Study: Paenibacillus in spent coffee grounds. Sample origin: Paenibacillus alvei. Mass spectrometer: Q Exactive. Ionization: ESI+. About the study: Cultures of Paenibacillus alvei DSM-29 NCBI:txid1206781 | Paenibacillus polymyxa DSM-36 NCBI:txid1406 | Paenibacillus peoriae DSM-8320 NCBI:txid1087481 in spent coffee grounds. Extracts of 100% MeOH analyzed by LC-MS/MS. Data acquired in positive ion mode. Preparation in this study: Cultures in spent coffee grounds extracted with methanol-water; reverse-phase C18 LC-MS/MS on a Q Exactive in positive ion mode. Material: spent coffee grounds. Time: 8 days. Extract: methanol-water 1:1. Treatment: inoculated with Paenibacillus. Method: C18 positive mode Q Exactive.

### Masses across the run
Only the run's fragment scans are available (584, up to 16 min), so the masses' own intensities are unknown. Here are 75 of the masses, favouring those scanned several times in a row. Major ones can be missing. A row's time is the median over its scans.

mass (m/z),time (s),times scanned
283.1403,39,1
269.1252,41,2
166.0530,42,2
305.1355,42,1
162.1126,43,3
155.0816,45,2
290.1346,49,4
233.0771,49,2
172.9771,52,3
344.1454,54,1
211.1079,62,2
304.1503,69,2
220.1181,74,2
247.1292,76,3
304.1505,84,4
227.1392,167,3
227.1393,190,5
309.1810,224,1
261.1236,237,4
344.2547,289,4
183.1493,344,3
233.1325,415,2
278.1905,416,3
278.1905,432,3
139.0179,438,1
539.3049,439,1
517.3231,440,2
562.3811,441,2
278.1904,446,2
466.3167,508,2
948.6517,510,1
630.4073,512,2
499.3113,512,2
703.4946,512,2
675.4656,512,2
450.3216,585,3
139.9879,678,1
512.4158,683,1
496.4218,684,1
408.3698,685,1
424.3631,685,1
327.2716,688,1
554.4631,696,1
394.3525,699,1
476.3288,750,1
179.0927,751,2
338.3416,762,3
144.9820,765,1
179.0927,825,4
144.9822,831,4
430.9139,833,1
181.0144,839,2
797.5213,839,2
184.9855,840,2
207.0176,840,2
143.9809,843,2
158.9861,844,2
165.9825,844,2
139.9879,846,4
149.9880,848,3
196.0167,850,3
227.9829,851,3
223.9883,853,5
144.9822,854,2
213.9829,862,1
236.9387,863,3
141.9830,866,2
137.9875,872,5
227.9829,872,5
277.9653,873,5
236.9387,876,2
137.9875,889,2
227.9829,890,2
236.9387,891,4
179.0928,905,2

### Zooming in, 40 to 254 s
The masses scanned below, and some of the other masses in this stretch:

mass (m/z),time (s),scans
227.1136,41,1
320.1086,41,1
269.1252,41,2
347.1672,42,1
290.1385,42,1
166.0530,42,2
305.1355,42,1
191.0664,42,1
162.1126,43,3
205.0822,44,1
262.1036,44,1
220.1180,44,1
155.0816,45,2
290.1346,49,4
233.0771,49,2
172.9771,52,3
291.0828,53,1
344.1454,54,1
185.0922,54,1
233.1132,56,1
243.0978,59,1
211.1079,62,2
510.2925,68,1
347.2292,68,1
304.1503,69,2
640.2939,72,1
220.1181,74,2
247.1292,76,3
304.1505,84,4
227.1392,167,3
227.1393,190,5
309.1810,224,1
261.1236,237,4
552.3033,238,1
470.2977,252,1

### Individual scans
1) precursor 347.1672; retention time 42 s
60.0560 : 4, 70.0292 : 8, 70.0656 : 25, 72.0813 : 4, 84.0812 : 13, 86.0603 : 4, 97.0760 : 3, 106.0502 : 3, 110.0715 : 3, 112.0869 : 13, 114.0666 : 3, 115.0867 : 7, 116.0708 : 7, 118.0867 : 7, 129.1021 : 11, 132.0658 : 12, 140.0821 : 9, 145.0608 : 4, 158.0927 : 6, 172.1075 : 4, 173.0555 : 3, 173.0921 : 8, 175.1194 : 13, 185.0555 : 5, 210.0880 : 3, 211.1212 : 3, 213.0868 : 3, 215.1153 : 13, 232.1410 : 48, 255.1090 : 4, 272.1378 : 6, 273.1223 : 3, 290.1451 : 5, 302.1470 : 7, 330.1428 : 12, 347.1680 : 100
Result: Ion C12H23N6O6+, likely [M+H]+ of C12H22N6O6; structure open. Estimated probability 0.72.
Peaks: m/z 347.1680 precursor | m/z 302.1470 C11H20N5O5+ (loss of CH3NO) | m/z 255.1090 C10H15N4O4+ (loss of C2H8N2O2) | m/z 232.1410 C8H18N5O3+ (loss of C4H5NO3) | m/z 213.0868 C9H13N2O4+ (loss of C3H10N4O2) | m/z 210.0880 C9H12N3O3+ (loss of C3H11N3O3) | m/z 185.0555 C7H9N2O4+ (loss of C5H14N4O2) | m/z 175.1194 C6H15N4O2+ (loss of C6H8N2O4) | m/z 173.0921 C7H13N2O3+ (loss of C5H10N4O3) | m/z 173.0555 C6H9N2O4+ (loss of C6H14N4O2) | m/z 172.1075 C7H14N3O2+ (loss of C5H9N3O4) | m/z 158.0927 C6H12N3O2+ (loss of C6H11N3O4) | m/z 145.0608 C5H9N2O3+ | m/z 140.0821 C6H10N3O+ | m/z 132.0658 C5H10NO3+ | m/z 129.1021 C6H13N2O+ | m/z 118.0867 C5H12NO2+ | m/z 116.0708 C5H10NO2+ | m/z 115.0867 C5H11N2O+ | m/z 114.0666 C4H8N3O+ | m/z 112.0869 C5H10N3+ | m/z 110.0715 C5H8N3+ | m/z 106.0502 C3H8NO3+ | m/z 97.0760 C5H9N2+ | m/z 86.0603 C4H8NO+ | m/z 84.0812 C5H10N+ | m/z 72.0813 C4H10N+ | m/z 70.0656 C4H8N+ | m/z 70.0292 C3H4NO+

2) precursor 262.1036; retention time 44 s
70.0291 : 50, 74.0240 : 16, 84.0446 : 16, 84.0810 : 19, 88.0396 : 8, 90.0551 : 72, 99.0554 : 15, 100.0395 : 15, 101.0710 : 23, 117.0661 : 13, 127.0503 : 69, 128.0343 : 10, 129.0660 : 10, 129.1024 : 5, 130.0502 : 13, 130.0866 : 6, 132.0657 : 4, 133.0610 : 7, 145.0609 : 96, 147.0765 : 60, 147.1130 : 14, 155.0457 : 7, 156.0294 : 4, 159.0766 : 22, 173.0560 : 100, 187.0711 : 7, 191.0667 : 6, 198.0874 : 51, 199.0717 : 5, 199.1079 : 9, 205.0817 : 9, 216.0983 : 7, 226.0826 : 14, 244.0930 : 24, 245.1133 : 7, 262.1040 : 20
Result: Ion C9H16N3O6+, likely [M+H]+ of C9H15N3O6; structure open. Estimated probability 1.00.
Peaks: m/z 262.1040 precursor | m/z 244.0930 C9H14N3O5+ (loss of H2O) | m/z 226.0826 C9H12N3O4+ (loss of 2 H2O) | m/z 216.0983 C8H14N3O4+ (loss of CH2O2) | m/z 205.0817 C7H13N2O5+ (loss of C2H3NO) | m/z 199.0717 C8H11N2O4+ (loss of CH5NO2) | m/z 198.0874 C8H12N3O3+ (loss of CH2O2 + H2O) | m/z 191.0667 C6H11N2O5+ (loss of C3H5NO) | m/z 187.0711 C7H11N2O4+ (loss of C2H5NO2) | m/z 173.0560 C6H9N2O4+ (loss of C3H7NO2) | m/z 159.0766 C6H11N2O3+ (loss of C3H5NO3) | m/z 156.0294 C6H6NO4+ (loss of C3H10N2O2) | m/z 155.0457 C6H7N2O3+ (loss of C3H9NO3) | m/z 147.1130 C6H15N2O2+ (loss of C3HNO4) | m/z 147.0765 C5H11N2O3+ (loss of C4H5NO3) | m/z 145.0609 C5H9N2O3+ (loss of C4H7NO3) | m/z 133.0610 C4H9N2O3+ (loss of C5H7NO3) | m/z 130.0866 C6H12NO2+ (loss of C3H4N2O4) | m/z 130.0502 C5H8NO3+ (loss of C4H8N2O3) | m/z 129.1024 C6H13N2O+ (loss of C3H3NO5) | m/z 129.0660 C5H9N2O2+ (loss of C4H7NO4) | m/z 128.0343 C5H6NO3+ (loss of C4H10N2O3) | m/z 127.0503 C5H7N2O2+ (loss of C4H9NO4) | m/z 117.0661 C4H9N2O2+ (loss of C5H7NO4) | m/z 101.0710 C4H9N2O+ (loss of C5H7NO5) | m/z 100.0395 C4H6NO2+ (loss of C5H10N2O4) | m/z 99.0554 C4H7N2O+ (loss of C5H9NO5) | m/z 90.0551 C3H8NO2+ (loss of C6H8N2O4) | m/z 88.0396 C3H6NO2+ (loss of C6H10N2O4) | m/z 84.0810 C5H10N+ (loss of C4H6N2O6) | m/z 84.0446 C4H6NO+ (loss of C5H10N2O5) | m/z 74.0240 C2H4NO2+ (loss of C7H12N2O4) | m/z 70.0291 C3H4NO+ (loss of C6H12N2O5)
Chance of each structure for C9H15N3O6 [M+H]+: CC(NC(=O)CNC(=O)CC(N)C(=O)O)C(=O)O (in silico), p=0.07 | Asp-Gly-Ala, CC(NC(=O)CNC(=O)C(N)CC(=O)O)C(=O)O, p=0.05 | something else, p=0.88

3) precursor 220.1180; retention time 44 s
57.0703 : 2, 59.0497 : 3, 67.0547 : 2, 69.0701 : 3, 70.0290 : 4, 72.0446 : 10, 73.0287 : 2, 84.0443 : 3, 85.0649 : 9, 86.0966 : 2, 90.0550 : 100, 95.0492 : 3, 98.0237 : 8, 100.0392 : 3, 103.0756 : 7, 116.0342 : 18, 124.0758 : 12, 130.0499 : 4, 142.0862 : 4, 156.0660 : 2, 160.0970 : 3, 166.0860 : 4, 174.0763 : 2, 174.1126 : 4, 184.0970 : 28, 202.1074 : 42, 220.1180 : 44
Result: Neutral formula C9H17NO5 ([M+H]+); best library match pantothenic acid, SMILES CC(C)(CO)C(O)C(=O)NCCC(=O)O. Compound class: Organic oxygen compounds / Organooxygen compounds.
Peaks: m/z 220.1180 precursor | m/z 202.1074 C9H16NO4+ (loss of H2O) | m/z 184.0970 C9H14NO3+ (loss of 2 H2O) | m/z 174.1126 C8H16NO3+ (loss of CH2O2) | m/z 166.0860 C9H12NO2+ (loss of 3 H2O) | m/z 160.0970 C7H14NO3+ from *CNC(=O)C(O)C(C)(C)CO | m/z 142.0862 C7H12NO2+ (loss of C2H6O3) | m/z 124.0758 C7H10NO+ | m/z 116.0342 C4H6NO3+ from *C(=O)NCCC(=O)O | m/z 103.0756 C5H11O2+ from *C(O)C(C)(C)CO | m/z 100.0392 C4H6NO2+ (loss of C5H12O3) | m/z 98.0237 C4H4NO2+ | m/z 95.0492 C6H7O+ | m/z 90.0550 C3H8NO2+ (loss of C6H10O3) | m/z 86.0966 C5H12N+ (loss of C4H6O5) | m/z 85.0649 C5H9O+ (loss of C4H9NO4) | m/z 73.0287 C3H5O2+ (loss of C6H13NO3) | m/z 72.0446 C3H6NO+ (loss of C6H12O4) | m/z 70.0290 C3H4NO+ (loss of C6H14O4) | m/z 69.0701 C5H9+ (loss of C4H9NO5) | m/z 67.0547 C5H7+ (loss of C4H11NO5) | m/z 59.0497 C3H7O+ (loss of C6H11NO4) | m/z 57.0703 C4H9+ (loss of C5H9NO5)

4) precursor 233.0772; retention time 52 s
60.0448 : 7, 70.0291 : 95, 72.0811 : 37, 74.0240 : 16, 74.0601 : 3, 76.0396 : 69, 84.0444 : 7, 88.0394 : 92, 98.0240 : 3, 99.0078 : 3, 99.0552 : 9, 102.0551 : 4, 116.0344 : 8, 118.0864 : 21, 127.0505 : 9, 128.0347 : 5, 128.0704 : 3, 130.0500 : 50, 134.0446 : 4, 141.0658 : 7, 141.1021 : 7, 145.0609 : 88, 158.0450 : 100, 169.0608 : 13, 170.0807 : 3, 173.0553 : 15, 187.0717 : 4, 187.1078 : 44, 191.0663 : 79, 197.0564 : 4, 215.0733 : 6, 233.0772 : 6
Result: Ion C8H13N2O6+, likely [M+H]+ of C8H12N2O6; structure open. Estimated probability 1.00. Likely class: Carboxylic acids and derivatives.
Peaks: m/z 233.0772 precursor | m/z 197.0564 C8H9N2O4+ (loss of 2 H2O) | m/z 191.0663 C6H11N2O5+ (loss of C2H2O) | m/z 187.0717 C7H11N2O4+ (loss of CH2O2) | m/z 173.0553 C6H9N2O4+ (loss of C2H4O2) | m/z 169.0608 C7H9N2O3+ (loss of CH2O2 + H2O) | m/z 158.0450 C6H8NO4+ (loss of C2H5NO2) | m/z 145.0609 C5H9N2O3+ (loss of C3H4O3) | m/z 141.0658 C6H9N2O2+ (loss of C2H4O4) | m/z 134.0446 C4H8NO4+ (loss of C4H5NO2) | m/z 130.0500 C5H8NO3+ (loss of C3H5NO3) | m/z 128.0347 C5H6NO3+ (loss of C3H7NO3) | m/z 127.0505 C5H7N2O2+ (loss of C3H6O4) | m/z 118.0864 C5H12NO2+ (loss of C3HNO4) | m/z 116.0344 C4H6NO3+ (loss of C4H7NO3) | m/z 99.0552 C4H7N2O+ (loss of C4H6O5) | m/z 88.0394 C3H6NO2+ (loss of C5H7NO4) | m/z 84.0444 C4H6NO+ (loss of C4H7NO5) | m/z 76.0396 C2H6NO2+ (loss of C6H7NO4) | m/z 74.0240 C2H4NO2+ (loss of C6H9NO4) | m/z 72.0811 C4H10N+ (loss of C4H3NO6) | m/z 70.0291 C3H4NO+ (loss of C5H9NO5) | m/z 60.0448 C2H6NO+ (loss of C6H7NO5)
Chance of each structure for C8H12N2O6 [M+H]+: 3-acetamido-4-(carboxymethylamino)-4-oxobutanoic acid, CC(=O)NC(CC(=O)O)C(=O)NCC(=O)O, p=0.20 | CC(=O)NC(CC(=O)NCC(=O)O)C(=O)O (in silico), p=0.11 | something else, p=0.69

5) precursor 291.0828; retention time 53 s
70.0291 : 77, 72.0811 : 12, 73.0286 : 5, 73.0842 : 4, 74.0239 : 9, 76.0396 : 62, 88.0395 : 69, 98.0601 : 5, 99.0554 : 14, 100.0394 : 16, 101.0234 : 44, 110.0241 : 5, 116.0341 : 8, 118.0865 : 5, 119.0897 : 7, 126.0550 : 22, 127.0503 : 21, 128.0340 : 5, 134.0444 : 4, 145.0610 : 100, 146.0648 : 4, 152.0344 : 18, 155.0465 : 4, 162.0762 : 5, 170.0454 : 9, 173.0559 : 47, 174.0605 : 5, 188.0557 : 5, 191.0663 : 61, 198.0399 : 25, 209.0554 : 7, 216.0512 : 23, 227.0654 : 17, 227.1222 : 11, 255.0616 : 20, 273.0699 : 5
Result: Ion C10H15N2O8+, likely [M+H]+ of C10H14N2O8; structure open. Estimated probability 1.00.
Peaks: m/z 255.0616 C10H11N2O6+ (loss of 2 H2O) | m/z 216.0512 C8H10NO6+ (loss of C2H5NO2) | m/z 209.0554 C9H9N2O4+ | m/z 198.0399 C8H8NO5+ (loss of C2H7NO3) | m/z 191.0663 C6H11N2O5+ (loss of C4H4O3) | m/z 188.0557 C7H10NO5+ (loss of C3H5NO3) | m/z 173.0559 C6H9N2O4+ (loss of C4H6O4) | m/z 170.0454 C7H8NO4+ (loss of C3H7NO4) | m/z 162.0762 C6H12NO4+ (loss of C4H3NO4) | m/z 152.0344 C7H6NO3+ (loss of C3H9NO5) | m/z 145.0610 C5H9N2O3+ (loss of C5H6O5) | m/z 128.0340 C5H6NO3+ (loss of C5H9NO5) | m/z 127.0503 C5H7N2O2+ (loss of C5H8O6) | m/z 126.0550 C6H8NO2+ (loss of C4H7NO6) | m/z 118.0865 C5H12NO2+ (loss of C5H3NO6) | m/z 116.0341 C4H6NO3+ (loss of C6H9NO5) | m/z 110.0241 C5H4NO2+ (loss of C5H11NO6) | m/z 101.0234 C4H5O3+ (loss of C6H10N2O5) | m/z 100.0394 C4H6NO2+ (loss of C6H9NO6) | m/z 99.0554 C4H7N2O+ (loss of C6H8O7) | m/z 98.0601 C5H8NO+ (loss of C5H7NO7) | m/z 88.0395 C3H6NO2+ | m/z 76.0396 C2H6NO2+ | m/z 74.0239 C2H4NO2+ | m/z 73.0286 C3H5O2+ | m/z 72.0811 C4H10N+ | m/z 70.0291 C3H4NO+
Chance of each structure for C10H14N2O8 [M+H]+: O=C(O)CCC(=O)NC(CC(=O)NCC(=O)O)C(=O)O (in silico), p=0.08 | O=C(O)CCC(=O)NC(CC(=O)O)C(=O)NCC(=O)O (in silico), p=0.07 | something else, p=0.85

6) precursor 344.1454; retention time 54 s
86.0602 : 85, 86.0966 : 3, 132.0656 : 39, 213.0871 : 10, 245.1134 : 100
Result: Ion C14H22N3O7+, likely [M+H]+ of C14H21N3O7; structure open. Estimated probability 0.99. Likely class: Carboxylic acids and derivatives.
Peaks: m/z 245.1134 C10H17N2O5+ (loss of C4H5NO2) | m/z 213.0871 C9H13N2O4+ (loss of C5H9NO3) | m/z 132.0656 C5H10NO3+ | m/z 86.0602 C4H8NO+
Chance of each structure for C14H21N3O7 [M+H]+: CC(=O)NCC(=O)N1CC(O)CC1C(=O)N1CC(O)CC1C(=O)O (in silico), p=0.15 | CC(=O)NCC(=O)N1CC(O)CC1C(=O)N1CCC(O)C1C(=O)O (in silico), p=0.04 | something else, p=0.81

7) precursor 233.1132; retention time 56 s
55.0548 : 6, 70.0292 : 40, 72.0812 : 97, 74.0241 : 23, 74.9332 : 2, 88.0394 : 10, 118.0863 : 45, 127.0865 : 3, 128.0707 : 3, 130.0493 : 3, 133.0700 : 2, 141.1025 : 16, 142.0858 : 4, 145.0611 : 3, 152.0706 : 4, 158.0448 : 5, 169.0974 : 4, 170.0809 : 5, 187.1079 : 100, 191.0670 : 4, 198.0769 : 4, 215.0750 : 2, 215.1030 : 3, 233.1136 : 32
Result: Ion C9H17N2O5+, likely [M+H]+ of C9H16N2O5; structure open. Estimated probability 0.98.
Peaks: m/z 233.1136 precursor | m/z 187.1079 C8H15N2O3+ (loss of CH2O2) | m/z 170.0809 C8H12NO3+ (loss of CH5NO2) | m/z 169.0974 C8H13N2O2+ (loss of CH2O2 + H2O) | m/z 158.0448 C6H8NO4+ (loss of C3H9NO) | m/z 141.1025 C7H13N2O+ (loss of C2H4O4) | m/z 118.0863 C5H12NO2+ (loss of C4H5NO3) | m/z 88.0394 C3H6NO2+ (loss of C6H11NO3) | m/z 74.0241 C2H4NO2+ (loss of C7H13NO3) | m/z 72.0812 C4H10N+ (loss of C5H7NO5) | m/z 70.0292 C3H4NO+ (loss of C6H13NO4) | m/z 55.0548 C4H7+ (loss of C5H10N2O5)
Chance of each structure for C9H16N2O5 [M+H]+: CC(C)C(NC(=O)CC(N)C(=O)O)C(=O)O, p=0.46 | Aspartyl-Valine, CC(C)C(NC(=O)C(N)CC(=O)O)C(=O)O, p=0.17 | something else, p=0.37

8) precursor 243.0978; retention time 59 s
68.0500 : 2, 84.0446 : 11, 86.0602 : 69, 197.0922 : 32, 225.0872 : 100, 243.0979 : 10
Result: Ion C10H15N2O5+, likely [M+H]+ of C10H14N2O5; structure open. Estimated probability 0.98. Likely class: Carboxylic acids and derivatives.
Peaks: m/z 243.0979 precursor | m/z 225.0872 C10H13N2O4+ (loss of H2O) | m/z 197.0922 C9H13N2O3+ (loss of CH2O2) | m/z 86.0602 C4H8NO+ (loss of C6H7NO4) | m/z 84.0446 C4H6NO+ (loss of C6H9NO4)
Chance of each structure for C10H14N2O5 [M+H]+: O=C(O)CCC1NC(=O)C2CC(O)CN2C1=O (in silico), p=0.20 | something else, p=0.80

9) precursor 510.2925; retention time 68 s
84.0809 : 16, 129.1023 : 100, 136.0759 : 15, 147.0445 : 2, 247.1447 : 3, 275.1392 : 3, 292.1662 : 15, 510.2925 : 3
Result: Ion C24H40N5O7+, likely [M+H]+ of C24H39N5O7; structure open. Estimated probability 0.99. Likely class: Polypeptides.
Peaks: m/z 510.2925 precursor | m/z 292.1662 C15H22N3O3+ | m/z 136.0759 C8H10NO+ | m/z 129.1023 C6H13N2O+ | m/z 84.0809 C5H10N+

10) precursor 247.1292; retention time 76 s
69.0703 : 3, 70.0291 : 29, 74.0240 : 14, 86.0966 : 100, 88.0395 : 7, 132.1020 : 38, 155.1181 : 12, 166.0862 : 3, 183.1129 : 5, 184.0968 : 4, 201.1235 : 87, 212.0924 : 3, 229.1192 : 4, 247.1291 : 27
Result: Ion C10H19N2O5+, likely [M+H]+ of C10H18N2O5; structure open. Estimated probability 0.99.
Peaks: m/z 247.1291 precursor | m/z 229.1192 C10H17N2O4+ (loss of H2O) | m/z 201.1235 C9H17N2O3+ (loss of CH2O2) | m/z 183.1129 C9H15N2O2+ (loss of CH2O2 + H2O) | m/z 155.1181 C8H15N2O+ (loss of C2H4O4) | m/z 132.1020 C6H14NO2+ (loss of C4H5NO3) | m/z 88.0395 C3H6NO2+ (loss of C7H13NO3) | m/z 86.0966 C5H12N+ (loss of C5H7NO5) | m/z 74.0240 C2H4NO2+ (loss of C8H15NO3) | m/z 70.0291 C3H4NO+ (loss of C7H15NO4)
Chance of each structure for C10H18N2O5 [M+H]+: beta-Aspartylleucine, CC(C)CC(NC(=O)CC(N)C(=O)O)C(=O)O, p=0.43 | Asp-Ile, CCC(C)C(NC(=O)C(N)CC(=O)O)C(=O)O, p=0.03 | something else, p=0.54

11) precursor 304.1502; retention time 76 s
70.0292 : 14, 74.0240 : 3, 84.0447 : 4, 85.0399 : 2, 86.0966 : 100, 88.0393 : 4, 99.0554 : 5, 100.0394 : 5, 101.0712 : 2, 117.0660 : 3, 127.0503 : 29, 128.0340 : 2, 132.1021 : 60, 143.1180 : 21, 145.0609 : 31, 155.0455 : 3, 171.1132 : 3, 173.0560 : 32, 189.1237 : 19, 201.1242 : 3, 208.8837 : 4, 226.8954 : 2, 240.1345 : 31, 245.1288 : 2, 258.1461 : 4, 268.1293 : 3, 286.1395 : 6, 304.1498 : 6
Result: Ion C12H22N3O6+, likely [M+H]+ of C12H21N3O6; structure open. Estimated probability 1.00. Likely class: Polypeptides.
Peaks: m/z 304.1498 precursor | m/z 286.1395 C12H20N3O5+ (loss of H2O) | m/z 258.1461 C11H20N3O4+ (loss of CH2O2) | m/z 240.1345 C11H18N3O3+ (loss of CH2O2 + H2O) | m/z 189.1237 C8H17N2O3+ (loss of C4H5NO3) | m/z 173.0560 C6H9N2O4+ (loss of C6H13NO2) | m/z 145.0609 C5H9N2O3+ (loss of C7H13NO3) | m/z 143.1180 C7H15N2O+ (loss of C5H7NO5) | m/z 132.1021 C6H14NO2+ (loss of C6H8N2O4) | m/z 127.0503 C5H7N2O2+ (loss of C7H15NO4) | m/z 100.0394 C4H6NO2+ | m/z 99.0554 C4H7N2O+ | m/z 86.0966 C5H12N+ | m/z 84.0447 C4H6NO+ | m/z 70.0292 C3H4NO+
Chance of each structure for C12H21N3O6 [M+H]+: Asp-Gly-Leu, CC(C)CC(NC(=O)CNC(=O)C(N)CC(=O)O)C(=O)O, p=0.17 | Asp-Gly-Ile, CCC(C)C(NC(=O)CNC(=O)C(N)CC(=O)O)C(=O)O, p=0.09 | something else, p=0.74

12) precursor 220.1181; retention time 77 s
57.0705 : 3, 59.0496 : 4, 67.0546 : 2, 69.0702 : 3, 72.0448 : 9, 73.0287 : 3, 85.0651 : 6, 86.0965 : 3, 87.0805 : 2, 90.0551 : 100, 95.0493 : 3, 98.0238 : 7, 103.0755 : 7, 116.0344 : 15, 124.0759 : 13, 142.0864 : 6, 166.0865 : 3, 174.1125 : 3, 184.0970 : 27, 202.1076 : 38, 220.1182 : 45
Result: pantothenic acid, C9H17NO5, [M+H]+, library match (level 2). SMILES CC(C)(CO)C(O)C(=O)NCCC(=O)O. Belongs to Organooxygen compounds.
Peaks: m/z 220.1182 precursor | m/z 202.1076 C9H16NO4+ (loss of H2O) | m/z 184.0970 C9H14NO3+ (loss of 2 H2O) | m/z 174.1125 C8H16NO3+ (loss of CH2O2) | m/z 166.0865 C9H12NO2+ (loss of 3 H2O) | m/z 142.0864 C7H12NO2+ (loss of C2H6O3) | m/z 124.0759 C7H10NO+ | m/z 116.0344 C4H6NO3+ from *C(=O)NCCC(=O)O | m/z 103.0755 C5H11O2+ from *C(O)C(C)(C)CO | m/z 98.0238 C4H4NO2+ | m/z 95.0493 C6H7O+ | m/z 90.0551 C3H8NO2+ (loss of C6H10O3) | m/z 87.0805 C5H11O+ (loss of C4H7NO4) | m/z 86.0965 C5H12N+ (loss of C4H6O5) | m/z 85.0651 C5H9O+ (loss of C4H9NO4) | m/z 73.0287 C3H5O2+ (loss of C6H13NO3) | m/z 72.0448 C3H6NO+ (loss of C6H12O4) | m/z 69.0702 C5H9+ (loss of C4H9NO5) | m/z 67.0546 C5H7+ (loss of C4H11NO5) | m/z 59.0496 C3H7O+ (loss of C6H11NO4) | m/z 57.0705 C4H9+ (loss of C5H9NO5)

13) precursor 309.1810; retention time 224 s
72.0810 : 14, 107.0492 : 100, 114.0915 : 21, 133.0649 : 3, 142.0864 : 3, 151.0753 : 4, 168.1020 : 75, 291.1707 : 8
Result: Ion C16H25N2O4+, likely [M+H]+ of C16H24N2O4; structure open. Estimated probability 0.88. Likely class: Carboxylic acids and derivatives.
Peaks: m/z 291.1707 C16H23N2O3+ (loss of H2O) | m/z 168.1020 C9H14NO2+ (loss of C7H11NO2) | m/z 151.0753 C9H11O2+ (loss of C7H14N2O2) | m/z 114.0915 C6H12NO+ (loss of C10H13NO3) | m/z 107.0492 C7H7O+ | m/z 72.0810 C4H10N+
Chance of each structure for C16H24N2O4 [M+H]+: CC(=O)NC(C(=O)NC(CO)Cc1ccc(O)cc1)C(C)C (in silico), p=0.19 | something else, p=0.81

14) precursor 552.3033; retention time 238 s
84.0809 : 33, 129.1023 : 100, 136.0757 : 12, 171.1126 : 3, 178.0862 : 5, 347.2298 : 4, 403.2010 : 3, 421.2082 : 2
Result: Ion C26H42N5O8+, likely [M+H]+ of C26H41N5O8; structure open. Estimated probability 0.90. Likely class: Polypeptides.
Peaks: m/z 178.0862 C10H12NO2+ | m/z 136.0757 C8H10NO+ | m/z 129.1023 C6H13N2O+ | m/z 84.0809 C5H10N+
Chance of each structure for C26H41N5O8 [M+H]+: CCC(C)C(NC(=O)C(Cc1ccc(O)cc1)NC(=O)C(CCCCN)NC(=O)C(N)CCC(=O)O)C(=O)O (in silico), p=0.06 | CC(C)CC(NC(=O)C(Cc1ccc(O)cc1)NC(=O)C(CCCCN)NC(=O)C(N)CCC(=O)O)C(=O)O (in silico), p=0.05 | something else, p=0.89

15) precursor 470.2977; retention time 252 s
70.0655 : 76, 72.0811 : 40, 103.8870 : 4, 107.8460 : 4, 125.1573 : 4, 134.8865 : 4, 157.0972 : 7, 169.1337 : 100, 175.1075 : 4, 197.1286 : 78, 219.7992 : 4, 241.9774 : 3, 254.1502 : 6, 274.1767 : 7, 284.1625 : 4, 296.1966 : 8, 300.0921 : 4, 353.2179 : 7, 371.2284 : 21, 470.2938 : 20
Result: Ion C22H40N5O6+, likely [M+H]+ of C22H39N5O6; structure open. Estimated probability 0.99. Likely class: Polypeptides.
Peaks: m/z 470.2938 precursor | m/z 371.2284 C17H31N4O5+ (loss of C5H9NO) | m/z 353.2179 C17H29N4O4+ (loss of C5H11NO2) | m/z 296.1966 C15H26N3O3+ (loss of C7H14N2O3) | m/z 274.1767 C12H24N3O4+ (loss of C10H16N2O2) | m/z 254.1502 C12H20N3O3+ | m/z 197.1286 C10H17N2O2+ | m/z 175.1075 C7H15N2O3+ | m/z 169.1337 C9H17N2O+ | m/z 157.0972 C7H13N2O2+ | m/z 72.0811 C4H10N+ | m/z 70.0655 C4H8N+
Chance of each structure for C22H39N5O6 [M+H]+: CC(C)C(N)C(=O)N1CCCC1C(=O)NC(C(=O)NCC(=O)NC(C(=O)O)C(C)C)C(C)C (in silico), p=0.21 | something else, p=0.79

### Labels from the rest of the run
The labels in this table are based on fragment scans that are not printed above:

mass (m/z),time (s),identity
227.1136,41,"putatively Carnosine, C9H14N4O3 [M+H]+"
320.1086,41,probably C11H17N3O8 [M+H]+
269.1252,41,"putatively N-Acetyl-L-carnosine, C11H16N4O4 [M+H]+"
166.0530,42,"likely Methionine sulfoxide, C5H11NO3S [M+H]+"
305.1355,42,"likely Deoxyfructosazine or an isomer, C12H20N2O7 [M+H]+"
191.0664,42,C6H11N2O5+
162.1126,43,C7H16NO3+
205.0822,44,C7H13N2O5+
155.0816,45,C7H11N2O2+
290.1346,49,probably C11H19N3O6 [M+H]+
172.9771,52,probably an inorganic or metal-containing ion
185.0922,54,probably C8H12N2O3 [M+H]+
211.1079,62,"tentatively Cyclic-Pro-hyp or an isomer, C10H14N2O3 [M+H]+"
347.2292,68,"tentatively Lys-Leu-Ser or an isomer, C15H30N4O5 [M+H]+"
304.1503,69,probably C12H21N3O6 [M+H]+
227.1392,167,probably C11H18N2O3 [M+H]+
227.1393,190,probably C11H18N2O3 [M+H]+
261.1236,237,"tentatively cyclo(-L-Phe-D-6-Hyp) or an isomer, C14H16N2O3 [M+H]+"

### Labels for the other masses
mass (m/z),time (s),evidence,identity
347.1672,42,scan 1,probably C12H22N6O6 [M+H]+
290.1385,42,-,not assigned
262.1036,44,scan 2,probably C9H15N3O6 [M+H]+
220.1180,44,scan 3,"putatively pantothenic acid, C9H17NO5 [M+H]+"
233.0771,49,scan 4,probably C8H12N2O6 [M+H]+
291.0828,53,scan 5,probably C10H14N2O8 [M+H]+
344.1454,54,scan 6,probably C14H21N3O7 [M+H]+
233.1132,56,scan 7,probably C9H16N2O5 [M+H]+
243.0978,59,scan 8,probably C10H14N2O5 [M+H]+
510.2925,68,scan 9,probably C24H39N5O7 [M+H]+
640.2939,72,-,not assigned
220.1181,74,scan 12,"putatively pantothenic acid, C9H17NO5 [M+H]+"
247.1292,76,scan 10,probably C10H18N2O5 [M+H]+
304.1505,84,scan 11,probably C12H21N3O6 [M+H]+
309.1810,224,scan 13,probably C16H24N2O4 [M+H]+
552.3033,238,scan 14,probably C26H41N5O8 [M+H]+
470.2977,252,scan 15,probably C22H39N5O6 [M+H]+